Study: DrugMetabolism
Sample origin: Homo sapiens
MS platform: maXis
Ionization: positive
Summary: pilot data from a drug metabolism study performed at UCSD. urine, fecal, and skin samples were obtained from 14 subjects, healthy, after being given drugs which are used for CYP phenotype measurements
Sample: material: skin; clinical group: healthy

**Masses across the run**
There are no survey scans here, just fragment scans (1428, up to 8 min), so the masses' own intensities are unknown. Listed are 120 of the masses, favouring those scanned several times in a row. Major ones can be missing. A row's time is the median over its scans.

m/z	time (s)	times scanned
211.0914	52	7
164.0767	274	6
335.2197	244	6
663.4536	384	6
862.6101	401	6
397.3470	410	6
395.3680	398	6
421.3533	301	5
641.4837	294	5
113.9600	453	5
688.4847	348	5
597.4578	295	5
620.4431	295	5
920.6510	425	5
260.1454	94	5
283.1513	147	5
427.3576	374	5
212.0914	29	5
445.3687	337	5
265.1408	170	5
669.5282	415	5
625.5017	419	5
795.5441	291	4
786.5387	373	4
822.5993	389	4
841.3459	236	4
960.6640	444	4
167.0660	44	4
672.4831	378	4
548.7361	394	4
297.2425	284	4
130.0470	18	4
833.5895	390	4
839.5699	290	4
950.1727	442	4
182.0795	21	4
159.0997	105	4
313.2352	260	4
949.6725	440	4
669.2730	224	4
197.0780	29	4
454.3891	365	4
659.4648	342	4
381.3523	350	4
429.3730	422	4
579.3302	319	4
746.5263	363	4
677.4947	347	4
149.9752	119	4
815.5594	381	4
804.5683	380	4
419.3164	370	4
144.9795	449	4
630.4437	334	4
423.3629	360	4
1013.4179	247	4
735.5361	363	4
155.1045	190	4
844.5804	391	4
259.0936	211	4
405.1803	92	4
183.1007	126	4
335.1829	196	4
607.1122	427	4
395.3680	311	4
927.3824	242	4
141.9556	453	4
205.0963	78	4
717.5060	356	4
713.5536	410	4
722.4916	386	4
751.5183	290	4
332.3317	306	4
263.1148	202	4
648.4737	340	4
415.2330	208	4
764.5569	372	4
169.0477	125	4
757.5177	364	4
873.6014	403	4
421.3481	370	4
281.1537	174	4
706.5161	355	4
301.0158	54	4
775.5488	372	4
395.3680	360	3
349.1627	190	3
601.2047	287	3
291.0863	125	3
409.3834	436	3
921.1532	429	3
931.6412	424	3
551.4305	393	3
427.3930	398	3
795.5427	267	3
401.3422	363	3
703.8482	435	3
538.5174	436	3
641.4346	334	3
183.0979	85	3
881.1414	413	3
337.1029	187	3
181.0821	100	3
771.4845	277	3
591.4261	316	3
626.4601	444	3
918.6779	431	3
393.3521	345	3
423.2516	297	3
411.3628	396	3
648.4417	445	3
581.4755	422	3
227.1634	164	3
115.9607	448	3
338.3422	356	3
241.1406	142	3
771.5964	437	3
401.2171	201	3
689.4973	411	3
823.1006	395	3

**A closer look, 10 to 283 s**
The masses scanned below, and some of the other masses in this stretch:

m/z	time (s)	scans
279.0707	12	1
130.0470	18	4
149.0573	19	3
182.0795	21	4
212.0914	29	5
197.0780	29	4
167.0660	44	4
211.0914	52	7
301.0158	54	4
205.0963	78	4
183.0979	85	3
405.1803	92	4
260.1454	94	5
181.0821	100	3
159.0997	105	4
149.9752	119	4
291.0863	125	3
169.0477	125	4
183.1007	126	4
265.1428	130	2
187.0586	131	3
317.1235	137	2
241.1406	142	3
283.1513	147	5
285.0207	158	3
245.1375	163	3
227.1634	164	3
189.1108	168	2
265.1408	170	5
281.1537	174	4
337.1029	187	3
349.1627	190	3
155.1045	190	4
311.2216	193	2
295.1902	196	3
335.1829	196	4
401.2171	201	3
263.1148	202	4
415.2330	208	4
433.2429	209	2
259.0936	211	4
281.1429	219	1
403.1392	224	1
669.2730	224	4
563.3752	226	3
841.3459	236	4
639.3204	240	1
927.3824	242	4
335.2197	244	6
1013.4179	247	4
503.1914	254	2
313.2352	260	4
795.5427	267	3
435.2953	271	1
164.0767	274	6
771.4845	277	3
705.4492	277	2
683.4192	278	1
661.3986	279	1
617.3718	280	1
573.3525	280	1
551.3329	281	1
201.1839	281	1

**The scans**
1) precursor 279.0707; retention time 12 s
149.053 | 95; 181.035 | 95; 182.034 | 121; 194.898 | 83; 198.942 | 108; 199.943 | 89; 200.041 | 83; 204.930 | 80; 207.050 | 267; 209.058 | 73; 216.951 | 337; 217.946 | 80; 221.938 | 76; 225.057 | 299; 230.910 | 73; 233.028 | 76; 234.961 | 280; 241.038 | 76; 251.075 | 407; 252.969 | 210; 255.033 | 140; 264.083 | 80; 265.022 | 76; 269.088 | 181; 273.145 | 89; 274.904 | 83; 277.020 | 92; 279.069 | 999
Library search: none. No confident formula. Precursor loses CO to 251.075, C2H6O to 233.028.

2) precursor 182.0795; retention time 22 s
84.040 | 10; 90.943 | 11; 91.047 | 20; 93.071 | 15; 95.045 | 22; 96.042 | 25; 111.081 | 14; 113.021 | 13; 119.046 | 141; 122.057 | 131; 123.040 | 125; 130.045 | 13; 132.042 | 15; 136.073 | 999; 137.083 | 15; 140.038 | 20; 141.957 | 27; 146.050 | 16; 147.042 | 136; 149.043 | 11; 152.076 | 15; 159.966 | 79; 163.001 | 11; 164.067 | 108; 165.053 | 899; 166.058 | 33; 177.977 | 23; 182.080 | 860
C9H11NO3, seen as [M+H]+. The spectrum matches Tyrosine, NC(Cc1ccc(O)cc1)C(=O)O (MSI level 2). (Organic acids and derivatives / Carboxylic acids and derivatives).
Annotated peaks:
182.080: precursor
165.053: C9H9O3+

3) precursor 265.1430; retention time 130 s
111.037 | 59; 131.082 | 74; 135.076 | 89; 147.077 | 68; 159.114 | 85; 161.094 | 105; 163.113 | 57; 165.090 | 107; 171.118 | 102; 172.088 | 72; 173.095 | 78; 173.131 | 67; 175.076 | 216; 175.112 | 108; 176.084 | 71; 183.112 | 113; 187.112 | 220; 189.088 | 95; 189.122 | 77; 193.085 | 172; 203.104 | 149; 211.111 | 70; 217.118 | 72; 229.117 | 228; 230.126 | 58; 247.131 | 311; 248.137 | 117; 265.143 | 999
Composition C15H21O4+; not identified further.
Annotated peaks:
265.143: precursor
247.131: C15H19O3+
211.111: C15H15O+
203.104: C13H15O2+
193.085: C11H13O3+
189.088: C12H13O2+
187.112: C13H15O+
175.112: C12H15O+
175.076: C11H11O2+
173.131: C13H17+
173.095: C12H13O+
165.090: C10H13O2+
161.094: C11H13O+

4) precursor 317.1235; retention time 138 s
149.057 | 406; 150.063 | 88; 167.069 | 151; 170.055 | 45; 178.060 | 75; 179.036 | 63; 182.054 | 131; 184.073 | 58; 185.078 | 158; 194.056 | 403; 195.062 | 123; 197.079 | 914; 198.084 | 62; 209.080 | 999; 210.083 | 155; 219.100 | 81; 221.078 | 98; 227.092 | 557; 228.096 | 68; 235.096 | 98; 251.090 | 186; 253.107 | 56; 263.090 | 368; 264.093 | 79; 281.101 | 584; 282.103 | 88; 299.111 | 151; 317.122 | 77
Composition C14H21O8+; not identified further. May be an in-source fragment.
Annotated peaks:
317.122: precursor
299.111: C14H19O7+
281.101: C14H17O6+
263.090: C14H15O5+
253.107: C13H17O5+
251.090: C13H15O5+
235.096: C13H15O4+
227.092: C11H15O5+
221.078: C12H13O4+
219.100: C13H15O3+
209.080: C11H13O4+
197.079: C10H13O4+
167.069: C9H11O3+

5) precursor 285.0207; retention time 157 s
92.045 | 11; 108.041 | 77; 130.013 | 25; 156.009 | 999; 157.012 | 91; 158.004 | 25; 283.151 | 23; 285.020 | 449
Sulfachloropyridazine, Nc1ccc(S(=O)(=O)Nc2ccc(Cl)nn2)cc1; C10H9ClN4O2S, [M+H]+. No standard was run. Likely class: Benzene and substituted derivatives.
Possible structures for C10H9ClN4O2S [M+H]+ (probability):
90% Sulfachloropyridazine, Nc1ccc(S(=O)(=O)Nc2ccc(Cl)nn2)cc1
4% Sulfaclozine, Nc1ccc(S(=O)(=O)Nc2cncc(Cl)n2)cc1
6% not listed

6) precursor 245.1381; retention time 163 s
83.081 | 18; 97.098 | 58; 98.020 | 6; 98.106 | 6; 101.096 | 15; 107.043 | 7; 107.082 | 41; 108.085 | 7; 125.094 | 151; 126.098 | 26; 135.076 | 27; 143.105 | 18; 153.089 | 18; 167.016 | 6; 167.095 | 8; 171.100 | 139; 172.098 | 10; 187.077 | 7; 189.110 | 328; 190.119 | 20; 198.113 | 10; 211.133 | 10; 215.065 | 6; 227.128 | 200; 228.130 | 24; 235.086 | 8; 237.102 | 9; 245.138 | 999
Composition C12H21O5+; not identified further.
Annotated peaks:
245.138: precursor
227.128: C12H19O4+
189.110: C9H17O4+
171.100: C9H15O3+
153.089: C9H13O2+
143.105: C8H15O2+
101.096: C6H13O+

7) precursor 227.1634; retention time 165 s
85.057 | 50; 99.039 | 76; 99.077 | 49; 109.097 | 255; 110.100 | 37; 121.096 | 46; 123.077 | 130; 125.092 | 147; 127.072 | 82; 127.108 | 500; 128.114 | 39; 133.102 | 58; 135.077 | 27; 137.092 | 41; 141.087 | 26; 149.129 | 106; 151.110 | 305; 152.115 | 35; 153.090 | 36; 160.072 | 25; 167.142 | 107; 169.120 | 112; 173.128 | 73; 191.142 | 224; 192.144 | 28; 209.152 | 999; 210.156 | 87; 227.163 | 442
C13H23O3+; most likely C13H22O3 as [M+H]+. No structure assigned.
Annotated peaks:
227.163: precursor
209.152: C13H21O2+
191.142: C13H19O+
169.120: C10H17O2+
167.142: C11H19O+
151.110: C10H15O+
133.102: C10H13+

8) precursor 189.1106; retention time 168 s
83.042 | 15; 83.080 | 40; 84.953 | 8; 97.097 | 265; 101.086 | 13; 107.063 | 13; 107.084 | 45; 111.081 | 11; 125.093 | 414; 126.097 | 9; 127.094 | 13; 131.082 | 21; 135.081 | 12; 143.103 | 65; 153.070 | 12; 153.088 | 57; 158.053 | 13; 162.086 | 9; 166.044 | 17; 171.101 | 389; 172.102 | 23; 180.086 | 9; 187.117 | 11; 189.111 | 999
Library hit: Azelaic acid; C9H16O4; [M+H]+; O=C(O)CCCCCCCC(=O)O. Shorthand FA 9:1;O2.
Annotated peaks:
189.111: precursor
171.101: C9H15O3+
135.081: C9H11O+
107.084: C8H11+

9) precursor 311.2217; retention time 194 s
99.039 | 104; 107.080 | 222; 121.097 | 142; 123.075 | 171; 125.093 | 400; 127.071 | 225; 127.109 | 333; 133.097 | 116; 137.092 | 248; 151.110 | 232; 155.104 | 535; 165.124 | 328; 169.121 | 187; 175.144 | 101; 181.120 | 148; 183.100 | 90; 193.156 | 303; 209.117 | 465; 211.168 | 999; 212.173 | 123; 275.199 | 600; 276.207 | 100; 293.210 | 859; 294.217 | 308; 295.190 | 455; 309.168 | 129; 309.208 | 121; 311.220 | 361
Composition C18H31O4+; not identified further.
Annotated peaks:
311.220: precursor
295.190: C17H27O4+
293.210: C18H29O3+
275.199: C18H27O2+
211.168: C13H23O2+
209.117: C12H17O3+
193.156: C13H21O+
183.100: C10H15O3+
181.120: C11H17O2+
169.121: C10H17O2+
155.104: C9H15O2+
151.110: C10H15O+

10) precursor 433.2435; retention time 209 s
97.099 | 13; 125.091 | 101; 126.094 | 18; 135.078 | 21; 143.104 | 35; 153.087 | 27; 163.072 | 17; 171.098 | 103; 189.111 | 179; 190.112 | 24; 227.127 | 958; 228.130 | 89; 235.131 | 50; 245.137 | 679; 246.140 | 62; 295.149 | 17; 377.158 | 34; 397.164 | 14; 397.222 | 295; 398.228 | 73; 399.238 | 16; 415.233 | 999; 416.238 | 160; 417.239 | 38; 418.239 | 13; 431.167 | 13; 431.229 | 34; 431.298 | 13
Ion formula probably C21H37O9+.
Annotated peaks:
415.233: C21H35O8+
397.222: C21H33O7+
245.137: C12H21O5+
235.131: C14H19O3+
227.127: C12H19O4+
189.111: C9H17O4+

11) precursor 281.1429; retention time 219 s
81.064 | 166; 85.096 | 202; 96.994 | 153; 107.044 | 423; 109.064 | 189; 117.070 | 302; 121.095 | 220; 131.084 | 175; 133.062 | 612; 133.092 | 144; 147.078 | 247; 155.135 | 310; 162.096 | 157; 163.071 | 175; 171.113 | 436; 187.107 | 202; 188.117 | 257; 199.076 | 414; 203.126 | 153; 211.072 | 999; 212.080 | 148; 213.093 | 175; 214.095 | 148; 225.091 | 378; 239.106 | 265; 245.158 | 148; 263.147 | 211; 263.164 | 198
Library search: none. No confident formula. Low-mass fragments fit 121.095 C4H13N2O2+, 117.070 C9H9+.

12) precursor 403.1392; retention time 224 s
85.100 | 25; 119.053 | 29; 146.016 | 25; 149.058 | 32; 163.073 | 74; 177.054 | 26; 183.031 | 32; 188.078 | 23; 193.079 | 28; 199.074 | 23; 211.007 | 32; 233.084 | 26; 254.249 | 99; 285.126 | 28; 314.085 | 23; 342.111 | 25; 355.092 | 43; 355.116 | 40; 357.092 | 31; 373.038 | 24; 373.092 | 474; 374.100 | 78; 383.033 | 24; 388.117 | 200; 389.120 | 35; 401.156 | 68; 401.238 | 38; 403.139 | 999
C21H23O8+; most likely C21H22O8 as [M+H]+. No structure assigned. Likely class: Flavonoids.
Possible structures for C21H22O8 [M+H]+ (probability):
7% Nobiletin, COc1ccc(-c2cc(=O)c3c(OC)c(OC)c(OC)c(OC)c3o2)cc1OC
7% Hexamethylquercetagetin, COc1ccc(-c2oc3cc(OC)c(OC)c(OC)c3c(=O)c2OC)cc1OC
5% COc1ccc(OC)c(-c2cc(=O)c3c(OC)c(OC)c(OC)c(OC)c3o2)c1
81% not listed
Annotated peaks:
403.139: precursor
373.092: C19H17O8+
357.092: C19H17O7+
355.116: C20H19O6+
199.074: C13H11O2+
177.054: C10H9O3+
149.058: C9H9O2+
85.100: C6H13+

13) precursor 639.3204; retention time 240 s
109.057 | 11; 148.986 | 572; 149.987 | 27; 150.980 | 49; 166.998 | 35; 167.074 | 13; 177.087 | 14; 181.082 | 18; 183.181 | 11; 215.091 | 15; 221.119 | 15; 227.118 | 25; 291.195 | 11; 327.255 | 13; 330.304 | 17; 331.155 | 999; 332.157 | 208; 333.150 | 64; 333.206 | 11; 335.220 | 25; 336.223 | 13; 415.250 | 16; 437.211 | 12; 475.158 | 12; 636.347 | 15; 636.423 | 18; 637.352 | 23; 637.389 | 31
Composition C28H56NaO10S2+; not identified further.

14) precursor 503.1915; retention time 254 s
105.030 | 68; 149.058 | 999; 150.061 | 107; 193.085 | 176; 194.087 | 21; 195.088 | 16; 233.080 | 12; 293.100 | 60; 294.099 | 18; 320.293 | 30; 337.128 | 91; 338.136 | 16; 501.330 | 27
C26H31O10+; most likely C26H30O10 as [M+H]+. No structure assigned. Likely class: Benzene and substituted derivatives.
Possible structures for C26H30O10 [M+H]+ (probability):
22% O=C(CCC(=O)OCCOCCOC(=O)c1ccccc1)OCCOCCOC(=O)c1ccccc1 (in silico)
78% not listed
Annotated peaks:
337.128: C17H21O7+
293.100: C15H17O6+
193.085: C11H13O3+
149.058: C9H9O2+

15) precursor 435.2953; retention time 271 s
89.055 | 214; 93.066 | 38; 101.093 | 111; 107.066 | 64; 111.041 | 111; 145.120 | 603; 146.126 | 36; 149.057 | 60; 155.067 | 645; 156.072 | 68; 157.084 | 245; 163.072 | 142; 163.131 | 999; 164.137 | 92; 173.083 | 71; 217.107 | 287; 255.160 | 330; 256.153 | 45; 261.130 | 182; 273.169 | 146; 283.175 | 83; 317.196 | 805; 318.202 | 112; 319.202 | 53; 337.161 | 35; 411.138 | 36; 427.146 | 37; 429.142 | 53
Bis[2-(2-butoxyethoxy)ethyl] hexandioate, C22H42O8, [M+H]+, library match (level 2). SMILES CCCCOCCOCCOC(=O)CCCCC(=O)OCCOCCOCCCC.
Annotated peaks:
317.196: C16H29O6+ (*CCOC(=O)CCCCC(=O)OCCOCCOCCCC)
273.169: C14H25O5+ (*C(=O)CCCCC(=O)OCCOCCOCCCC)
261.130: C12H21O6+
217.107: C10H17O5+
163.131: C8H19O3+ (*OCCOCCOCCCC)
157.084: C8H13O3+

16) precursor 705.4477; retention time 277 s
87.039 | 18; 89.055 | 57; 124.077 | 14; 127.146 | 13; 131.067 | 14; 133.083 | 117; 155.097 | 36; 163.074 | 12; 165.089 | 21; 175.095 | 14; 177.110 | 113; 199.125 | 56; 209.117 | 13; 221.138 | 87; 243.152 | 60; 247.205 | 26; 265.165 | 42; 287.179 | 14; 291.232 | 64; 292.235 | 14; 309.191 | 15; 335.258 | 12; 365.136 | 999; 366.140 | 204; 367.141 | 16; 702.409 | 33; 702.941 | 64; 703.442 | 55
Ion formula probably C36H65O13+.
Possible structures for C36H64O13 [M+H]+ (probability):
10% CC(C)(C)CC(C)(C)c1ccc(OCCOCCOCCOCCOCCOCCOCCOCCOCCOCCOCC(=O)O)cc1
8% CCCCCCCCCc1ccc(OCCOCCOCCOCCOCCOCCOCCOCCOCCOCCOC(=O)O)cc1 (in silico)
82% not listed
Annotated peaks:
365.136: C22H21O5+
291.232: C19H31O2+
265.165: C12H25O6+
221.138: C10H21O5+
177.110: C8H17O4+

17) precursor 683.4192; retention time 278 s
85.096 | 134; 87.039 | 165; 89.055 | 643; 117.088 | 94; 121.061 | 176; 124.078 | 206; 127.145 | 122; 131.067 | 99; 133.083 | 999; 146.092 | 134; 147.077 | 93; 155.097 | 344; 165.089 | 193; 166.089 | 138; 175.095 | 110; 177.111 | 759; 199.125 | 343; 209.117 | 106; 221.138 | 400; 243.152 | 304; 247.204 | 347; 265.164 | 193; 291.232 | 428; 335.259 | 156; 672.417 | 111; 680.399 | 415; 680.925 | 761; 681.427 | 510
Ion formula probably C36H55N6O7+. The call may need more than this one scan.

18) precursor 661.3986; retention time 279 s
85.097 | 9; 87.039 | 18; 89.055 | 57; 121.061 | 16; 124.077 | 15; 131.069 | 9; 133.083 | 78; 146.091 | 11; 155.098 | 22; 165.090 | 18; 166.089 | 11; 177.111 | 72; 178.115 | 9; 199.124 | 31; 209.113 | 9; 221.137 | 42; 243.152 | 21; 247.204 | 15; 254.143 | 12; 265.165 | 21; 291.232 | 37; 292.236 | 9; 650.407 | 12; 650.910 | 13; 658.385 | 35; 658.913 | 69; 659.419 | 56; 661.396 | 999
Ion formula probably C30H61O15+.

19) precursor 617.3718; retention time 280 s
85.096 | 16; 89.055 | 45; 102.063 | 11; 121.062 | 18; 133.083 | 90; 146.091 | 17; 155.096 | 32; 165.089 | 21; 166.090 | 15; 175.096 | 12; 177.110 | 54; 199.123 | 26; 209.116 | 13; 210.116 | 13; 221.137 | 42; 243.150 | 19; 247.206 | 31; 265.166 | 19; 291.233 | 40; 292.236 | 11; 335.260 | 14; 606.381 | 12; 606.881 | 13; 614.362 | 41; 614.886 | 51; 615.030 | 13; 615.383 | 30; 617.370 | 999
Ion formula probably C28H57O14+. This scan alone may not settle the call.

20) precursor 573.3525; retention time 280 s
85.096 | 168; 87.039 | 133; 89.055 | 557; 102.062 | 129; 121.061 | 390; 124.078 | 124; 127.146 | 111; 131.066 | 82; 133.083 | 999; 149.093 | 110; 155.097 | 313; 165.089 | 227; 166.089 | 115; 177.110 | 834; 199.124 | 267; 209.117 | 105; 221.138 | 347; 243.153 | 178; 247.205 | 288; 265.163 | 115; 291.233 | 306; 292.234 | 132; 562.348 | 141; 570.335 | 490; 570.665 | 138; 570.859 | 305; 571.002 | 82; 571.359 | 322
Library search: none. No confident formula. Low-mass fragments fit 127.146 C9H19+.

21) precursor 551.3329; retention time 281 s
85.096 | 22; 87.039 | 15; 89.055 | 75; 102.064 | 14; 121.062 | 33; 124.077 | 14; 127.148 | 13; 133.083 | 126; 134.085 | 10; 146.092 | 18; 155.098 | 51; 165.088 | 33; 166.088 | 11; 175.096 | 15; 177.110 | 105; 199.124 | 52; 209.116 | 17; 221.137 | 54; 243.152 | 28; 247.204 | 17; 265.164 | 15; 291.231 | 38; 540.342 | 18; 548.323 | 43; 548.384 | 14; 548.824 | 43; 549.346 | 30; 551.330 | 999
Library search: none. No confident formula. Low-mass fragments fit 127.148 C9H19+.

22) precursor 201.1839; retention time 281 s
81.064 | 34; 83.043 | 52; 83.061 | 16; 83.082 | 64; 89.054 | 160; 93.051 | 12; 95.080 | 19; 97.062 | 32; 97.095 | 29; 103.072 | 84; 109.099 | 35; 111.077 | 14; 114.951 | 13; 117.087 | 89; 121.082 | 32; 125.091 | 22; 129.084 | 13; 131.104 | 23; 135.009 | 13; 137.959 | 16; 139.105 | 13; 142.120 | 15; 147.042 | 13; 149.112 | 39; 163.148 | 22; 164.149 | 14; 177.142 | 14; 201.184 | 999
Ion formula probably C12H25O2+.

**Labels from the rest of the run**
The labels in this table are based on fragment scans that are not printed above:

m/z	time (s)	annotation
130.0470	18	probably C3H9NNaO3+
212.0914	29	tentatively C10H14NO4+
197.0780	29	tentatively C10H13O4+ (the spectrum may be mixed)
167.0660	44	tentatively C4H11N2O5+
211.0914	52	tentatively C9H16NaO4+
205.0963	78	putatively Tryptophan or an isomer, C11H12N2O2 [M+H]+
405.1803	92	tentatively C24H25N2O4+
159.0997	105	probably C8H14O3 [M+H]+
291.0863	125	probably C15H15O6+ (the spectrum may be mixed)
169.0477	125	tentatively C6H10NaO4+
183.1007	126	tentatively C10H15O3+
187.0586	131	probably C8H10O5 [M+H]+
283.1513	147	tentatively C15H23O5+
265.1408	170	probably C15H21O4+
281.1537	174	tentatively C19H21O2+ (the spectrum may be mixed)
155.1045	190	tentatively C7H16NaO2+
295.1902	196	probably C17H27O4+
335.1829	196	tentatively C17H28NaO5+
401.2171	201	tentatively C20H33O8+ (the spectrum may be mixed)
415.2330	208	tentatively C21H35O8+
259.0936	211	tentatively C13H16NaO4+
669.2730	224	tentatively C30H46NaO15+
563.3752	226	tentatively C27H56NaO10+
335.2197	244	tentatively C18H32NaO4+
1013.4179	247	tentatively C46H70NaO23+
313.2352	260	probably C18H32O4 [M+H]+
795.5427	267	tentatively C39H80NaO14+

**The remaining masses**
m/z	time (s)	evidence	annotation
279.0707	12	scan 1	unassigned
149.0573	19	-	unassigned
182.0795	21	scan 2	putatively Tyrosine, C9H11NO3 [M+H]+
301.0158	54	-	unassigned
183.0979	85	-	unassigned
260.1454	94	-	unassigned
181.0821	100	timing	probably [M+Na]+ of the molecule that gives 159.0997 (C8H14O3)
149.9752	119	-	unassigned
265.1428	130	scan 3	C15H21O4+
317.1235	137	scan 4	C14H21O8+
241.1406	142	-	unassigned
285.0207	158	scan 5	Sulfachloropyridazine, C10H9ClN4O2S [M+H]+, often an added standard
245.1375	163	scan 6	C12H21O5+
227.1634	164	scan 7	probably C13H22O3 [M+H]+
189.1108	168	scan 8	putatively Azelaic acid, C9H16O4 [M+H]+
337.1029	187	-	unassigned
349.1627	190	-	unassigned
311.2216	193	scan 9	C18H31O4+
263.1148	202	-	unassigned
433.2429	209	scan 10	tentatively C21H37O9+
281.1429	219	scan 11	unassigned
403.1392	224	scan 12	probably C21H22O8 [M+H]+
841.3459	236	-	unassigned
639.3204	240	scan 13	C28H56NaO10S2+
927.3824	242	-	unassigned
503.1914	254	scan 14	probably C26H30O10 [M+H]+
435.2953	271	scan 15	putatively Bis[2-(2-butoxyethoxy)ethyl] hexandioate, C22H42O8 [M+H]+, usually a lab contaminant
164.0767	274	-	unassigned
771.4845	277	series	probably a PEG-type polymer or detergent, in a series 44.026 Da apart in neutral mass
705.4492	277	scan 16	tentatively C36H65O13+, in a PEG-type series, so probably a contaminant
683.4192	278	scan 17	tentatively C36H55N6O7+
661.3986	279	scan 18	tentatively C30H61O15+, in a PEG-type series, so probably a contaminant
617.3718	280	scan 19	tentatively C28H57O14+, in a PEG-type series, so probably a contaminant
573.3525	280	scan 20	unassigned
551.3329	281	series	probably a PEG-type polymer or detergent, in a series 44.026 Da apart in neutral mass
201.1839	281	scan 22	tentatively C12H25O2+

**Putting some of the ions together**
- At 105 s, 2 masses probably come from one molecule, C8H14O3: 159.0997 [M+H]+ and 181.0821 [M+Na]+.